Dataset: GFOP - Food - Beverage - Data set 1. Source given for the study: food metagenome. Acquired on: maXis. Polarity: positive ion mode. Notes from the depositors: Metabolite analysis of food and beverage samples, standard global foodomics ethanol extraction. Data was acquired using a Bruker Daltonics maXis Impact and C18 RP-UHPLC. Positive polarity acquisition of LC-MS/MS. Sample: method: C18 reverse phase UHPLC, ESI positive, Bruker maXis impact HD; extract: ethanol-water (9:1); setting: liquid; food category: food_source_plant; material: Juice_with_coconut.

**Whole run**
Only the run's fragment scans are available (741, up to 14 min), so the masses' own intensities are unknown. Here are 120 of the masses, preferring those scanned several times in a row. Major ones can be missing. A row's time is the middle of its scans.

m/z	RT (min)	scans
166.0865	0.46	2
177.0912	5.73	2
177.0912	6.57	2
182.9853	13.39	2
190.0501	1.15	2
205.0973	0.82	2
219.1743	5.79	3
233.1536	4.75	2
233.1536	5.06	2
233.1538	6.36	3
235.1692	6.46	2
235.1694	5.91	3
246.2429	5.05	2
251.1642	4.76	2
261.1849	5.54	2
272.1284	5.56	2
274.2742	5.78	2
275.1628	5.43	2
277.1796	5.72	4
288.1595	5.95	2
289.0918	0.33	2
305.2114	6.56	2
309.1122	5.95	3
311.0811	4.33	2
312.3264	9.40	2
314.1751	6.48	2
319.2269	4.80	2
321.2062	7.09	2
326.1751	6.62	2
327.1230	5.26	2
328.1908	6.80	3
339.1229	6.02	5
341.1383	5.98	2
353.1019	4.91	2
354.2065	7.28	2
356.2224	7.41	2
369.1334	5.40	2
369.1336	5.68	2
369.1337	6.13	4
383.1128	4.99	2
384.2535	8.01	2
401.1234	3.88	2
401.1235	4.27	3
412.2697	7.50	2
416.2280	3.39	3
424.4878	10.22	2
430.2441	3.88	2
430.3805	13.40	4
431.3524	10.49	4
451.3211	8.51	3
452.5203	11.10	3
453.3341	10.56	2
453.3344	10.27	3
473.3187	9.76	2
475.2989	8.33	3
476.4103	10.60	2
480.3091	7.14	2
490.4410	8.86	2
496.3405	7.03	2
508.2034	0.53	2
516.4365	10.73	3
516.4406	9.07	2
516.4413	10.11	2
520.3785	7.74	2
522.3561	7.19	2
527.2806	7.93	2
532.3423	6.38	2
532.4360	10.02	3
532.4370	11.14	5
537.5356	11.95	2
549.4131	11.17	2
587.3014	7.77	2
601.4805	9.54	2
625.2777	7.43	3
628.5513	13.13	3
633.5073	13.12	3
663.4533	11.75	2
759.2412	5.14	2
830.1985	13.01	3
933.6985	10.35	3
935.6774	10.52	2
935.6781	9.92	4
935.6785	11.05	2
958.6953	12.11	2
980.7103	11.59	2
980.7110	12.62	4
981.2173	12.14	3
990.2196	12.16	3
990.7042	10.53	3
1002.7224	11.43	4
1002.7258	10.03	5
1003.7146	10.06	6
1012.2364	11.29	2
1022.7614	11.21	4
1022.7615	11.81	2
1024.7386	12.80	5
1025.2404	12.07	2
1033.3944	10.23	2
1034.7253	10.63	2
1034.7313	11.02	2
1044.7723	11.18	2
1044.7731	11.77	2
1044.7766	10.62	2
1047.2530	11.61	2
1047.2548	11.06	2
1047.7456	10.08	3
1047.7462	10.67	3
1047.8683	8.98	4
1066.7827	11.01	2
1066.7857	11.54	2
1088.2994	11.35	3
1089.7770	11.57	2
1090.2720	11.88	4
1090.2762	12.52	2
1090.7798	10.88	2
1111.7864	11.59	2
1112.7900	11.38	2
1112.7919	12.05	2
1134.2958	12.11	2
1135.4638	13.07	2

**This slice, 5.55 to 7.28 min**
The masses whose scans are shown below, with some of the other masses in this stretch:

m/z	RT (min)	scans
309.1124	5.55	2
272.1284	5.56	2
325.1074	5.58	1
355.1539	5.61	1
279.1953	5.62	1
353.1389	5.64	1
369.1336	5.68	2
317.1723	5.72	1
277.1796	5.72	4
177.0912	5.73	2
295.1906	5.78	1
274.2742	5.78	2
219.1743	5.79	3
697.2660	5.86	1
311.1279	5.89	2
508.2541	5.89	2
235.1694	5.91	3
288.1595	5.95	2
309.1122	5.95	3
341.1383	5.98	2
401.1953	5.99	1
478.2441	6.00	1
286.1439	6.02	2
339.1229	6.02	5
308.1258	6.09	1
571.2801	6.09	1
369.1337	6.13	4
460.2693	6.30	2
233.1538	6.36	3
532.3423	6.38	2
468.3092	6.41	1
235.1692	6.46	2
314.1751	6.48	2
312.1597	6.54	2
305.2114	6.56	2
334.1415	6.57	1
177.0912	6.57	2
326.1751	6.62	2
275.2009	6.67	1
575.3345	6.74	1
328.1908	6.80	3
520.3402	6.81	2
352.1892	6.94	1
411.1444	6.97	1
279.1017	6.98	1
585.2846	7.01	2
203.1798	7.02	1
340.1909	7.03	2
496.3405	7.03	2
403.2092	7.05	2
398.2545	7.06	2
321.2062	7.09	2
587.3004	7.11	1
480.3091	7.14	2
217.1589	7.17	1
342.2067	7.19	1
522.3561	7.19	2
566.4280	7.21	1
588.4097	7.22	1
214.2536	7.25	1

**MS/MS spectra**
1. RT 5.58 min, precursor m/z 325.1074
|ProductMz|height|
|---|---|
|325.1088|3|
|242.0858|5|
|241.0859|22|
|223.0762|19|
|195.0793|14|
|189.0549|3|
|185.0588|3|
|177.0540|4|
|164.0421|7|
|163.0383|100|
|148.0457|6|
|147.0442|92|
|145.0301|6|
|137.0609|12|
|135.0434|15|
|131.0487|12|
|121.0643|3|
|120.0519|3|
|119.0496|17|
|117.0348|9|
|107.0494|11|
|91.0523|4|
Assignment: Tentatively 6-Demethoxytangeretin, COc1ccc(-c2cc(=O)c3c(OC)cc(OC)c(OC)c3o2)cc1 or a related isomer (C19H18O6, [M+H-H2O]+). Another ion of the same compound would help confirm this.
Peak assignments: 325.1088: C19H17O5+ (precursor) | 241.0859: C15H13O3+ (loss of C4H4O2) | 223.0762: C15H11O2+ (loss of C4H6O3) | 163.0383: C9H7O3+ (loss of C10H10O2) | 147.0442: C9H7O2+ (loss of C10H10O3) | 137.0609: C8H9O2+ (loss of C11H8O3) | 135.0434: C8H7O2+ (loss of C11H10O3) | 131.0487: C9H7O+ (loss of C10H10O4) | 119.0496: C8H7O+ | 107.0494: C7H7O+

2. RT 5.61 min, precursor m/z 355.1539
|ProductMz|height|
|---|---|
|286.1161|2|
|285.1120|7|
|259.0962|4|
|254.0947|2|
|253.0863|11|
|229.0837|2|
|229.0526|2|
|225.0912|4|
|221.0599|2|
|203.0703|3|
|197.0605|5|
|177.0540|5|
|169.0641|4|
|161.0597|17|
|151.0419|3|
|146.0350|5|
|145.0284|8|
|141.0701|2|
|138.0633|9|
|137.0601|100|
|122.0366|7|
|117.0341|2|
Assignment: Ion formula C21H23O5+; adduct and structure open.
Peak assignments: 285.1120: C17H17O4+ (loss of C4H6O) | 259.0962: C15H15O4+ (loss of C6H8O) | 253.0863: C16H13O3+ (loss of C5H10O2) | 197.0605: C13H9O2+ (loss of C8H14O3) | 177.0540: C10H9O3+ (loss of C11H14O2) | 161.0597: C10H9O2+ (loss of C11H14O3) | 145.0284: C9H5O2+ | 137.0601: C8H9O2+
Structure candidates for C21H22O5 [M+H]+, most likely first: 1,7-bis(4-hydroxy-3-methoxyphenyl)hepta-4,6-dien-3-one, COc1cc(C=CC=CC(=O)CCc2ccc(O)c(OC)c2)ccc1O 23% | none of these 77%

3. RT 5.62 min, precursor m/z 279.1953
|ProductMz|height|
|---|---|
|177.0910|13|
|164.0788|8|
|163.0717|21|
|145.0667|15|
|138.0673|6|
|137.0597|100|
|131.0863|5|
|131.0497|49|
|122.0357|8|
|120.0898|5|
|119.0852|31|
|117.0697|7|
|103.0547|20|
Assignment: Level 3: related to the [M+H-H2O]+ ion of 6-Gingerol, CCCCCC(O)CC(=O)CCc1ccc(O)c(OC)c1, with +H2 (+2.0157 Da). 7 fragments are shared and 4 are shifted. Ion formula C17H27O3+. The formula is firmer than the structure.
Peak assignments: 177.0910: C11H13O2+ (loss of C6H14O) | 137.0597: C8H9O2+ (loss of C9H18O) | 131.0863: C10H11+ (loss of C7H16O3) | 131.0497: C9H7O+ | 119.0852: C9H11+ (loss of C8H16O3) | 117.0697: C9H9+ (loss of C8H18O3) | 103.0547: C8H7+ (loss of C9H20O3)

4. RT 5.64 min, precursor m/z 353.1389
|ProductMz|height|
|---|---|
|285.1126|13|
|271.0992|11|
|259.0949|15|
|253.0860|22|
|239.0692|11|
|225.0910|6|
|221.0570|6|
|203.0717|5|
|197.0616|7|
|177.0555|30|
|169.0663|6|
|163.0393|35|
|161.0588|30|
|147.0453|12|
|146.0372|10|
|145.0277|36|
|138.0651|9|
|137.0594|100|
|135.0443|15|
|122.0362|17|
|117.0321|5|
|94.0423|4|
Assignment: Tentatively 1,7-bis(4-hydroxy-3-methoxyphenyl)-1,4,6-heptatrien-3-one, COc1cc(C=CC=CC(=O)C=Cc2ccc(O)c(OC)c2)ccc1O or a related isomer (C21H20O5, [M+H]+). This scan alone may not settle the call.
Peak assignments: 285.1126: C17H17O4+ (loss of C4H4O) | 253.0860: C16H13O3+ (loss of C5H8O2) | 225.0910: C15H13O2+ (loss of C6H8O3) | 177.0555: C10H9O3+ (loss of C11H12O2) | 163.0393: C9H7O3+ (loss of C12H14O2) | 147.0453: C9H7O2+ | 146.0372: C9H6O2+• | 137.0594: C8H9O2+ | 135.0443: C8H7O2+ | 122.0362: C7H6O2+•
Structure candidates for C21H20O5 [M+H]+, most likely first: 1,7-bis(4-hydroxy-3-methoxyphenyl)-1,4,6-heptatrien-3-one, COc1cc(C=CC=CC(=O)C=Cc2ccc(O)c(OC)c2)ccc1O 34% | COc1cc(C=CC(O)=CC(=O)C=Cc2ccc(O)c(C)c2)ccc1O 4% | 7,7-bis(4-hydroxy-3-methoxyphenyl)hepta-1,4,6-trien-3-one, C=CC(=O)C=CC=C(c1ccc(O)c(OC)c1)c1ccc(O)c(OC)c1 3% | none of these 59%

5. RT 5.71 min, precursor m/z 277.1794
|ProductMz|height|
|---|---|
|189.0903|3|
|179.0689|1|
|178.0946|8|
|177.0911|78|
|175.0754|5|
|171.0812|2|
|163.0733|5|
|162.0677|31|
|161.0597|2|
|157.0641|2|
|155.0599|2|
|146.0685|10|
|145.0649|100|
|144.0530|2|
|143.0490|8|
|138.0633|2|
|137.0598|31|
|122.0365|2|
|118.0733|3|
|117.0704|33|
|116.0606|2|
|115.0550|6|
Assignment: C17H26O4, seen as [M+H-H2O]+. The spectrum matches 6-Gingerol, CCCCCC(O)CC(=O)CCc1ccc(O)c(OC)c1 (MSI level 2). Belongs to Phenols.
Peak assignments: 177.0911: C11H13O2+ (loss of C6H12O) | 175.0754: C11H11O2+ (loss of C6H14O) | 162.0677: C10H10O2+• | 161.0597: C10H9O2+ (loss of C7H16O) | 145.0649: C10H9O+ (loss of C7H16O2) | 143.0490: C10H7O+ | 137.0598: C8H9O2+ (loss of C9H16O) | 117.0704: C9H9+ (loss of C8H16O3) | 115.0550: C9H7+ (loss of C8H18O3)

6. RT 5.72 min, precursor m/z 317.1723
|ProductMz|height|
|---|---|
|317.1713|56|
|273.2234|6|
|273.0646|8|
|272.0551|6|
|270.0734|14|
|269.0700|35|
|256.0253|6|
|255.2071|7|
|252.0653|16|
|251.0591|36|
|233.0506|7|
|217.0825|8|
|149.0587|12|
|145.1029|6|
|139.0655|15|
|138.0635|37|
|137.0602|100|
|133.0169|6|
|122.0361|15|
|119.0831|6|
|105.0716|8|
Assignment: Likely calcium adduct ion: CaC11H30N2O4Na+.

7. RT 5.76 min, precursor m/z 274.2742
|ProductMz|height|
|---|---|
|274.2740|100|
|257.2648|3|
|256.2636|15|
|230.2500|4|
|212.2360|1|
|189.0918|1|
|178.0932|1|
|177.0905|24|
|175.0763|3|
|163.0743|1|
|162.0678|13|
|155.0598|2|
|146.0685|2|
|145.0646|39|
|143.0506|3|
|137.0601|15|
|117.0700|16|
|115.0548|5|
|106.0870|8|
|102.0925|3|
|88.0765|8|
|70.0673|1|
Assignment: Ion formula C16H36NO2+; adduct and structure open.

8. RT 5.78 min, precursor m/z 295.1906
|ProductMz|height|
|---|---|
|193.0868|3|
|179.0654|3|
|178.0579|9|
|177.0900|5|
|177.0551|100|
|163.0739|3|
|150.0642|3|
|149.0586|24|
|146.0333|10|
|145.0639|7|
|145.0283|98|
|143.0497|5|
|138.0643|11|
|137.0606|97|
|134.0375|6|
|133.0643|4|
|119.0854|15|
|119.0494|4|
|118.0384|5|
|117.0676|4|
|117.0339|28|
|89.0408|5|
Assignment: Appears at about the same time as scan 5, and the two masses fit one molecule, C17H26O4, as [M+H-H2O]+ there and [M+H]+ here. The ion is then C17H27O4+.
Peak assignments: 145.0283: C9H5O2+ | 143.0497: C10H7O+ | 137.0606: C8H9O2+ (loss of C9H18O2) | 119.0854: C9H11+ (loss of C8H16O4) | 117.0339: C8H5O+
Structure candidates for C17H26O4 [M+H]+, most likely first: 3-hydroxy-1-(4-hydroxy-3-methoxyphenyl)decan-5-one, CCCCCC(=O)CC(O)CCc1ccc(O)c(OC)c1 (in silico) 18% | none of these 82%

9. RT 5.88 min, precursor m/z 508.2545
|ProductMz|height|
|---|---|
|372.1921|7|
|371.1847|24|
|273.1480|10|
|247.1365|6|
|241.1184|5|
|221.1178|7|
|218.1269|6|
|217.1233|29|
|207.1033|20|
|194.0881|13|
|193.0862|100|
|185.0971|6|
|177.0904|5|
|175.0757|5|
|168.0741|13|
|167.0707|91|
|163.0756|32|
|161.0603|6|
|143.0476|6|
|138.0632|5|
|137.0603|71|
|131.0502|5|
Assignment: [M+NH4]+ of C26H34O9; best candidate, uncertain: COc1cc(CCC(CC(CCc2cc(OC)c(O)c(OC)c2)OC(C)=O)OC(C)=O)ccc1O. Likely class: Diarylheptanoids.
Peak assignments: 371.1847: C22H27O5+ (loss of C4H11NO4) | 273.1480: C17H21O3+ | 221.1178: C13H17O3+ | 217.1233: C14H17O2+ | 193.0862: C11H13O3+ | 185.0971: C13H13O+ | 177.0904: C11H13O2+ | 175.0757: C11H11O2+ | 167.0707: C9H11O3+ | 163.0756: C10H11O2+ | 161.0603: C10H9O2+ | 137.0603: C8H9O2+ | 131.0502: C9H7O+
Structure candidates for C26H34O9 [M+NH4]+, most likely first: COc1cc(CCC(CC(CCc2cc(OC)c(O)c(OC)c2)OC(C)=O)OC(C)=O)ccc1O 55% | none of these 45%

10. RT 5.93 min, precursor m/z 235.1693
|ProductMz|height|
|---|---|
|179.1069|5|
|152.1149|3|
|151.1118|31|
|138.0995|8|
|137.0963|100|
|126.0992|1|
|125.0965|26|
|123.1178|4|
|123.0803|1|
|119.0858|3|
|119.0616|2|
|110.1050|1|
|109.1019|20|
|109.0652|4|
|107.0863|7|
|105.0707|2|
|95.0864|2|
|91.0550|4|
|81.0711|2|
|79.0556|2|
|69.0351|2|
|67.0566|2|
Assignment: C15H23O2+; most likely C15H22O2 as [M+H]+. No structure assigned.
Peak assignments: 179.1069: C11H15O2+ (loss of C4H8) | 151.1118: C10H15O+ (loss of C5H8O) | 137.0963: C9H13O+ (loss of C6H10O) | 125.0965: C8H13O+ (loss of C7H10O) | 109.1019: C8H13+ (loss of C7H10O2) | 109.0652: C7H9O+ (loss of C8H14O) | 107.0863: C8H11+ (loss of C7H12O2)
Structure candidates for C15H22O2 [M+H]+, most likely first: CC(C)=CC(=O)CC(C)C1CCC(C)=CC1=O 29% | none of these 71%

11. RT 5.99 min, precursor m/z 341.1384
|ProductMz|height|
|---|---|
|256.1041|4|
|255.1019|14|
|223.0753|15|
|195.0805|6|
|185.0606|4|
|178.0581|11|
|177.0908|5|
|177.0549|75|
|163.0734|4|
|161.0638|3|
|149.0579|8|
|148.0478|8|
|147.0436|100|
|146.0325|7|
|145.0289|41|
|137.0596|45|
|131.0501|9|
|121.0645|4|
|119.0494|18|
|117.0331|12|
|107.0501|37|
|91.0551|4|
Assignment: [M+H]+ of C20H20O5; best candidate, uncertain: COc1cc(C=CC(=O)CC(=O)CCc2ccc(O)cc2)ccc1O. Likely class: Diarylheptanoids.
Peak assignments: 255.1019: C16H15O3+ (loss of C4H6O2) | 223.0753: C15H11O2+ (loss of C5H10O3) | 195.0805: C14H11O+ (loss of C6H10O4) | 177.0908: C11H13O2+ (loss of C9H8O3) | 177.0549: C10H9O3+ (loss of C10H12O2) | 147.0436: C9H7O2+ (loss of C11H14O3) | 145.0289: C9H5O2+ (loss of C11H16O3) | 137.0596: C8H9O2+ | 131.0501: C9H7O+ | 119.0494: C8H7O+ | 117.0331: C8H5O+ | 107.0501: C7H7O+
Structure candidates for C20H20O5 [M+H]+, most likely first: COc1cc(C=CC(=O)CC(=O)CCc2ccc(O)cc2)ccc1O 51% | none of these 49%

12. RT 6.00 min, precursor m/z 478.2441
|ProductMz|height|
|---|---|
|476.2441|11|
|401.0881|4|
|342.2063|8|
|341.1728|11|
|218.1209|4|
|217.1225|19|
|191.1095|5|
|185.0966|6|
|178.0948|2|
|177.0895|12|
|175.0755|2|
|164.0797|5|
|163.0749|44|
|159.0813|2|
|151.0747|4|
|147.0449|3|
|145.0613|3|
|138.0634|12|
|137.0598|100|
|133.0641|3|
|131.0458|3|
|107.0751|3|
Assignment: [M+NH4]+ of C25H32O8; best candidate, uncertain: Diacetoxy-1,7-bis-(4-hydroxy-3-methoxy-phenyl)heptane, COc1cc(CCC(CC(CCc2ccc(O)c(OC)c2)OC(C)=O)OC(C)=O)ccc1O. Another ion of the same compound would help confirm this.
Peak assignments: 342.2063: C21H28NO3+ (loss of C4H8O5) | 217.1225: C14H17O2+ | 185.0966: C13H13O+ | 163.0749: C10H11O2+ | 137.0598: C8H9O2+

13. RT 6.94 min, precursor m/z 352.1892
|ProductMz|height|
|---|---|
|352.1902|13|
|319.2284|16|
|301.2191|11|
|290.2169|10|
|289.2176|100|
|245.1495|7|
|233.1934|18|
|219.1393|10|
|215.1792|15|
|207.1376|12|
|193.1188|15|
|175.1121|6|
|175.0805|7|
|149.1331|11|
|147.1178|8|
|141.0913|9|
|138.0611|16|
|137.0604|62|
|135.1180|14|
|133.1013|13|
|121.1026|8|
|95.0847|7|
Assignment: Ion formula C20H27NNaO3+; adduct and structure open. Another ion of the same compound would help confirm this. Some main peaks are unassigned, so the spectrum may be mixed.

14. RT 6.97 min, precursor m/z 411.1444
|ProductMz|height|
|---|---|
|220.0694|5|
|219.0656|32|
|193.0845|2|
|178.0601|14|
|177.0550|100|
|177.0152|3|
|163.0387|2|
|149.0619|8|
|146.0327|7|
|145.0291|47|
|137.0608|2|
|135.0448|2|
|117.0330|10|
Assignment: Best ion formula, uncertain: C23H23O7+.
Peak assignments: 219.0656: C12H11O4+ (loss of C11H12O3) | 177.0550: C10H9O3+ | 145.0291: C9H5O2+ | 117.0330: C8H5O+
Structure candidates for C23H22O7 [M+H]+, most likely first: COc1cc(C=CC(=O)CC(=O)C=Cc2ccc(OC(C)=O)c(OC)c2)ccc1O 28% | COc1cc(C=CC(=O)CC(=O)C=Cc2ccc(O)c(OCC(C)=O)c2)ccc1O 5% | COc1cc(C=CC(=O)C(C(C)=O)C(=O)C=Cc2ccc(O)c(OC)c2)ccc1O 4% | none of these 63%

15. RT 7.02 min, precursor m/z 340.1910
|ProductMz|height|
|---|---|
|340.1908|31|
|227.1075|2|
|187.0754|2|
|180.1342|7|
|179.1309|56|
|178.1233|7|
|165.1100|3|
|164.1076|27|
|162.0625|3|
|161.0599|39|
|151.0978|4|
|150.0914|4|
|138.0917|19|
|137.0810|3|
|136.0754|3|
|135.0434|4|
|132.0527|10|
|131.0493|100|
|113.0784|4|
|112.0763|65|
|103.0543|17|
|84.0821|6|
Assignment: Ion formula C21H26NO3+; adduct and structure open. Likely class: Benzodioxoles.
Peak assignments: 340.1908: C21H26NO3+ (precursor) | 179.1309: C11H17NO+• | 178.1233: C11H16NO+ (loss of C10H10O2) | 164.1076: C10H14NO+ (loss of C11H12O2) | 161.0599: C10H9O2+ (loss of C11H17NO) | 150.0914: C9H12NO+ (loss of C12H14O2) | 138.0917: C8H12NO+ | 131.0493: C9H7O+ | 112.0763: C6H10NO+ | 103.0543: C8H7+

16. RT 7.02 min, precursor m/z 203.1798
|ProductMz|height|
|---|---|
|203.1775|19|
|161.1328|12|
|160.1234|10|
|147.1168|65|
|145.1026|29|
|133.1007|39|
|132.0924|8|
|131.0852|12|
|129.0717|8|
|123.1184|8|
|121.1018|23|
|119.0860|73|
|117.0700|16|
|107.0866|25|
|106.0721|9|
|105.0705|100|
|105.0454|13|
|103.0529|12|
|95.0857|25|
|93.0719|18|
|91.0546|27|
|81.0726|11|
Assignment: Ion formula C15H23+; adduct and structure open.
Peak assignments: 203.1775: C15H23+ (precursor) | 161.1328: C12H17+ (loss of C3H6) | 147.1168: C11H15+ (loss of C4H8) | 133.1007: C10H13+ (loss of C5H10) | 131.0852: C10H11+ (loss of C5H12) | 121.1018: C9H13+ (loss of C6H10) | 119.0860: C9H11+ (loss of C6H12) | 117.0700: C9H9+ (loss of C6H14) | 107.0866: C8H11+ (loss of C7H12) | 105.0705: C8H9+ (loss of C7H14) | 95.0857: C7H11+ (loss of C8H12) | 91.0546: C7H7+ (loss of C8H16)

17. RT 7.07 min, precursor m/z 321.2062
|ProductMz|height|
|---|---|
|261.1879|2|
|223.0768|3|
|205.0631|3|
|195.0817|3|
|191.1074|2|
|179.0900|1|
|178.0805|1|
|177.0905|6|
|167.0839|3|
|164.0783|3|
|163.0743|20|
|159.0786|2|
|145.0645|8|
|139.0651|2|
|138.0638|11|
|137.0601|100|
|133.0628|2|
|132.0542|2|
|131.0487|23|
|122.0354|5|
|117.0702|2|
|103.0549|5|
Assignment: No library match. Formula candidates: C19H29O4+ 0.39. By mass alone: 137.0601 C8H9O2+.

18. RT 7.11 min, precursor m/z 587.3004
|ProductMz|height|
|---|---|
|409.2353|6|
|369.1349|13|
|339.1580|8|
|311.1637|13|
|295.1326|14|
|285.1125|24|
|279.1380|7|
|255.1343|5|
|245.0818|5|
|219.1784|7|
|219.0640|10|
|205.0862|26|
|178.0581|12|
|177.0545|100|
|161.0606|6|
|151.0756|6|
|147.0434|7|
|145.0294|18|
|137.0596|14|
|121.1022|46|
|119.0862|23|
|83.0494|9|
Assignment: C36H43O7+; most likely C36H42O7 as [M+H]+. No structure assigned. Likely class: Diarylheptanoids.
Peak assignments: 369.1349: C21H21O6+ | 311.1637: C20H23O3+ | 295.1326: C19H19O3+ | 285.1125: C17H17O4+ | 279.1380: C19H19O2+ | 245.0818: C14H13O4+ | 205.0862: C12H13O3+ | 177.0545: C10H9O3+ | 161.0606: C10H9O2+ | 151.0756: C9H11O2+ | 147.0434: C9H7O2+ | 145.0294: C9H5O2+ | 137.0596: C8H9O2+ | 121.1022: C9H13+ | 119.0862: C9H11+ | 83.0494: C5H7O+
Structure candidates for C36H42O7 [M+H]+, most likely first: COc1cc(C=CC(=O)C=C(O)C=Cc2ccc(OC3C=C(C)CCC3C(C)CC(=O)C=C(C)C)c(OC)c2)ccc1O (in silico) 8% | Terpecurcumin i, COc1cc(C=CC(=O)C=C(O)C=Cc2cc(OC)c(O)c(C3C=C(C)CCC3C(C)CC(=O)C=C(C)C)c2)ccc1O 6% | COc1cc(C=CC(O)=CC(=O)C2C3C=C(C)C(CC3C(C)CC(=O)C=C(C)C)C2c2ccc(O)c(OC)c2)ccc1O 4% | none of these 82%

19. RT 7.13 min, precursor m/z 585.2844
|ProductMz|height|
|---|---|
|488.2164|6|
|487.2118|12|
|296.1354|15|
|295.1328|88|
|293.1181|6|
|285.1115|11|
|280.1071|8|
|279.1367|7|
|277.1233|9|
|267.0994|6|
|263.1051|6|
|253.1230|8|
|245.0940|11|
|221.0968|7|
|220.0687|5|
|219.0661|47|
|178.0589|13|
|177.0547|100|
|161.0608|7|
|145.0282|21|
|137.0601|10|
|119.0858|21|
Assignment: C36H41O7+; most likely C36H40O7 as [M+H]+. No structure assigned. Likely class: Diarylheptanoids.
Peak assignments: 487.2118: C30H31O6+ (loss of C6H10O) | 295.1328: C19H19O3+ | 293.1181: C19H17O3+ | 277.1233: C19H17O2+ | 253.1230: C17H17O2+ | 221.0968: C16H13O+ | 219.0661: C12H11O4+ | 177.0547: C10H9O3+ | 161.0608: C10H9O2+ | 145.0282: C9H5O2+ | 137.0601: C8H9O2+ | 119.0858: C9H11+

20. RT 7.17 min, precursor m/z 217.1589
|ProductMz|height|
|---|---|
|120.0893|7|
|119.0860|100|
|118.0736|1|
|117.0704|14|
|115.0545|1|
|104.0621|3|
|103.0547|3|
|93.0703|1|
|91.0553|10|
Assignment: Ion formula C15H21O+; adduct and structure open. Likely class: Prenol lipids.
Peak assignments: 119.0860: C9H11+ (loss of C6H10O) | 117.0704: C9H9+ (loss of C6H12O) | 91.0553: C7H7+ (loss of C8H14O)

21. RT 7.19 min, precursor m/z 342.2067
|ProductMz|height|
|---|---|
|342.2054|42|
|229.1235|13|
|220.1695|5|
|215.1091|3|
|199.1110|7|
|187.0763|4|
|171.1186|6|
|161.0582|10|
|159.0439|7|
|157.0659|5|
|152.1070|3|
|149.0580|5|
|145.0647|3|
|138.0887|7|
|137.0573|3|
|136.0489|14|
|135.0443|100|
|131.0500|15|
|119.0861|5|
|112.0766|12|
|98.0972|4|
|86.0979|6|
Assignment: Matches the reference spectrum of Pipernonaline. Formula C21H27NO3, ion [M+H]+, structure O=C(C=CCCCCC=Cc1ccc2c(c1)OCO2)N1CCCCC1. A positional isomer or stereoisomer could give the same spectrum. Class: Benzodioxoles.
Peak assignments: 342.2054: C21H28NO3+ (precursor) | 229.1235: C15H17O2+ (piece *C=CCCCCC=Cc1ccc2c(c1)OCO2) | 220.1695: C14H22NO+ (piece *C=CCCCCC=CC(=O)N1CCCCC1) | 187.0763: C12H11O2+ (loss of C9H17NO) | 159.0439: C10H7O2+ (loss of C11H21NO) | 157.0659: C11H9O+ (loss of C10H19NO2) | 152.1070: C9H14NO+ (piece *CC=CC(=O)N1CCCCC1) | 145.0647: C10H9O+ (loss of C11H19NO2) | 135.0443: C8H7O2+ | 131.0500: C9H7O+ | 112.0766: C6H10NO+ (piece *C(=O)N1CCCCC1) | 98.0972: C6H12N+

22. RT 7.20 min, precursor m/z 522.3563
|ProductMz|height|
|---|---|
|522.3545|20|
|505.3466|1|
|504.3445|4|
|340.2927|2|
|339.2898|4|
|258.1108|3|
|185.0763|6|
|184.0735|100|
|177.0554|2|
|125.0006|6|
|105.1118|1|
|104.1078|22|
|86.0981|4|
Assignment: LPC 18:1, C26H52NO7P, [M+H]+; lysophosphatidylcholine by its class-specific fragments.
Peak assignments: 522.3545: C26H53NO7P+ (precursor) | 504.3445: C26H51NO6P+ (loss of H2O) | 184.0735: C5H15NO4P+ | 125.0006: C2H6O4P+ | 104.1078: C5H14NO+

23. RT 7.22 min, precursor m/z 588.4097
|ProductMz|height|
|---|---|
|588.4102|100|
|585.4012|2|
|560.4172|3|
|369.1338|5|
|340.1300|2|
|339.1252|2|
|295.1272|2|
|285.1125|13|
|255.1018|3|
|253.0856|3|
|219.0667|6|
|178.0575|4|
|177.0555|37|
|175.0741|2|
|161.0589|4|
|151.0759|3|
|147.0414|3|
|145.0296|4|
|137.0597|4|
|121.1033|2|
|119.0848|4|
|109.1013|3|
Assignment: Tentatively Viscumamide, CCC(C)C1NC(=O)C(CC(C)C)NC(=O)C(C(C)CC)NC(=O)C(CC(C)C)NC(=O)C(CC(C)C)NC1=O or a related isomer (C30H55N5O5, [M+Na]+). Likely class: Carboxylic acids and derivatives. Another ion of the same compound would help confirm this.
Peak assignments: 588.4102: C30H55N5NaO5+ (precursor) | 560.4172: C29H55N5NaO4+ (loss of CO) | 295.1272: C12H20N2NaO5+ | 255.1018: C16H15O3+ | 253.0856: C16H13O3+ | 219.0667: C13H7N4+ | 177.0555: C10H9O3+ | 151.0759: C9H11O2+ | 147.0414: C7H8NaO2+ | 145.0296: C9H5O2+ | 137.0597: C8H9O2+ | 119.0848: C9H11+ | 109.1013: C8H13+

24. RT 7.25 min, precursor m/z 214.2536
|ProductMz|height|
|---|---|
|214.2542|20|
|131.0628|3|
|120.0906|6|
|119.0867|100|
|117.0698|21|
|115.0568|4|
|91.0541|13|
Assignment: Best ion formula, uncertain: C14H32N+. Some main peaks are unassigned, so the spectrum may be mixed.

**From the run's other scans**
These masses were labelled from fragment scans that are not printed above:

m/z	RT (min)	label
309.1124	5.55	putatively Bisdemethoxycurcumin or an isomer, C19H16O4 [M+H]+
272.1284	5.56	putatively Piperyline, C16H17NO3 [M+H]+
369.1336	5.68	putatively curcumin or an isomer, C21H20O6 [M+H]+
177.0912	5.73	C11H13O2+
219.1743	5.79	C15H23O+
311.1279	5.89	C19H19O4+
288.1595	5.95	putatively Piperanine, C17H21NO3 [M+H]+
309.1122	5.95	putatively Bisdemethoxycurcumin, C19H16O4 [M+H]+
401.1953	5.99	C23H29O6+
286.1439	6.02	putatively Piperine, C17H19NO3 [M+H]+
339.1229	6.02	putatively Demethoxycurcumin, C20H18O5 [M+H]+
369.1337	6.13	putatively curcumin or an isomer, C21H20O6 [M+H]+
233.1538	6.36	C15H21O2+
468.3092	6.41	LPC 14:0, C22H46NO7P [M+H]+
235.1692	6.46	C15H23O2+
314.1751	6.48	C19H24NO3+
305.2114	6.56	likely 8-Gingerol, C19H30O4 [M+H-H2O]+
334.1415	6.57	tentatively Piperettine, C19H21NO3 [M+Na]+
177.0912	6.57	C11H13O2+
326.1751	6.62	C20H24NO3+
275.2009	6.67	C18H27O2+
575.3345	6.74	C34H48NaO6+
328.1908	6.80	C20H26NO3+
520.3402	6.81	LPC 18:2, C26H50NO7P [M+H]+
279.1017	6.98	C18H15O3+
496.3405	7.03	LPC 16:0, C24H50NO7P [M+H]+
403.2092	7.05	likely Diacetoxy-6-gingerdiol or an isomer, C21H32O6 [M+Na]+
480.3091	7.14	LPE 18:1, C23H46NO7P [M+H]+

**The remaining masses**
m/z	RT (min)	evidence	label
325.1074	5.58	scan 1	tentatively 6-Demethoxytangeretin or an isomer, C19H18O6 [M+H-H2O]+
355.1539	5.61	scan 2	C21H23O5+
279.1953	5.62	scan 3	C17H27O3+
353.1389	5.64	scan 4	tentatively 1,7-bis(4-hydroxy-3-methoxyphenyl)-1,4,6-heptatrien-3-one or an isomer, C21H20O5 [M+H]+
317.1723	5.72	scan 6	probably a calcium adduct ion
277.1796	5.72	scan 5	putatively 6-Gingerol, C17H26O4 [M+H-H2O]+
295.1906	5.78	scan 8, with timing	probably [M+H]+ of the molecule that gives 277.1796 (putatively 6-Gingerol)
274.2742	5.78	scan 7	probably C16H36NO2+
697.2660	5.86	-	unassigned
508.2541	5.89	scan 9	tentatively COc1cc(CCC(CC(CCc2cc(OC)c(O)c(OC)c2)OC(C)=O)OC(C)=O)ccc1O, C26H34O9 [M+NH4]+
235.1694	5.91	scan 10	probably C15H22O2 [M+H]+
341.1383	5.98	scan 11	tentatively COc1cc(C=CC(=O)CC(=O)CCc2ccc(O)cc2)ccc1O, C20H20O5 [M+H]+
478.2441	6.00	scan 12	tentatively Diacetoxy-1,7-bis-(4-hydroxy-3-methoxy-phenyl)heptane, C25H32O8 [M+NH4]+
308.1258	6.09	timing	probably [M+Na]+ of the molecule that gives 286.1439 (putatively Piperine)
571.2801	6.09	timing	probably [2M+H]+ of the molecule that gives 286.1439 (putatively Piperine)
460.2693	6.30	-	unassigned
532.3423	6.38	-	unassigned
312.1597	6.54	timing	probably [M+H]+ of the molecule that gives 334.1415 (tentatively Piperettine)
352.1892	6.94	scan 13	probably C20H27NNaO3+ (the spectrum may be mixed)
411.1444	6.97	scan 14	tentatively C23H23O7+
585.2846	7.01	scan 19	probably C36H40O7 [M+H]+
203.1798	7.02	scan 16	C15H23+
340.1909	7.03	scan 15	C21H26NO3+
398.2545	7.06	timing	probably [M+NH4]+ of the molecule that gives 403.2092 (likely Diacetoxy-6-gingerdiol or an isomer)
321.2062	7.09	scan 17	unassigned
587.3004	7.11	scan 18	probably C36H42O7 [M+H]+
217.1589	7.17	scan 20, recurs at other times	C15H21O+ (perhaps background, or a peak's tail)
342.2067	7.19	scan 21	putatively Pipernonaline, C21H27NO3 [M+H]+
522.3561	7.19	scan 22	LPC 18:1, C26H52NO7P [M+H]+
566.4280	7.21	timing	probably [M+H]+ of the molecule that gives 588.4097 (tentatively Viscumamide or an isomer)
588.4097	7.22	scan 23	tentatively Viscumamide or an isomer, C30H55N5O5 [M+Na]+
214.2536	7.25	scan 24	tentatively C14H32N+ (the spectrum may be mixed)

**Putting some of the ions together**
- At 5.72 min, 2 masses probably come from one molecule, putatively 6-Gingerol (C17H26O4): 277.1796 [M+H-H2O]+ and 295.1906 [M+H]+.
- At 6.02 min, 3 masses probably come from one molecule, putatively Piperine (C17H19NO3): 286.1439 [M+H]+, 308.1258 [M+Na]+ and 571.2801 [2M+H]+.
- At 6.57 min, 2 masses probably come from one molecule, tentatively Piperettine (C19H21NO3): 334.1415 [M+Na]+ and 312.1597 [M+H]+.
- At 7.05 min, 2 masses probably come from one molecule, likely Diacetoxy-6-gingerdiol or an isomer (C21H32O6): 403.2092 [M+Na]+ and 398.2545 [M+NH4]+.
- At 7.22 min, 2 masses probably come from one molecule, tentatively Viscumamide or an isomer (C30H55N5O5): 588.4097 [M+Na]+ and 566.4280 [M+H]+.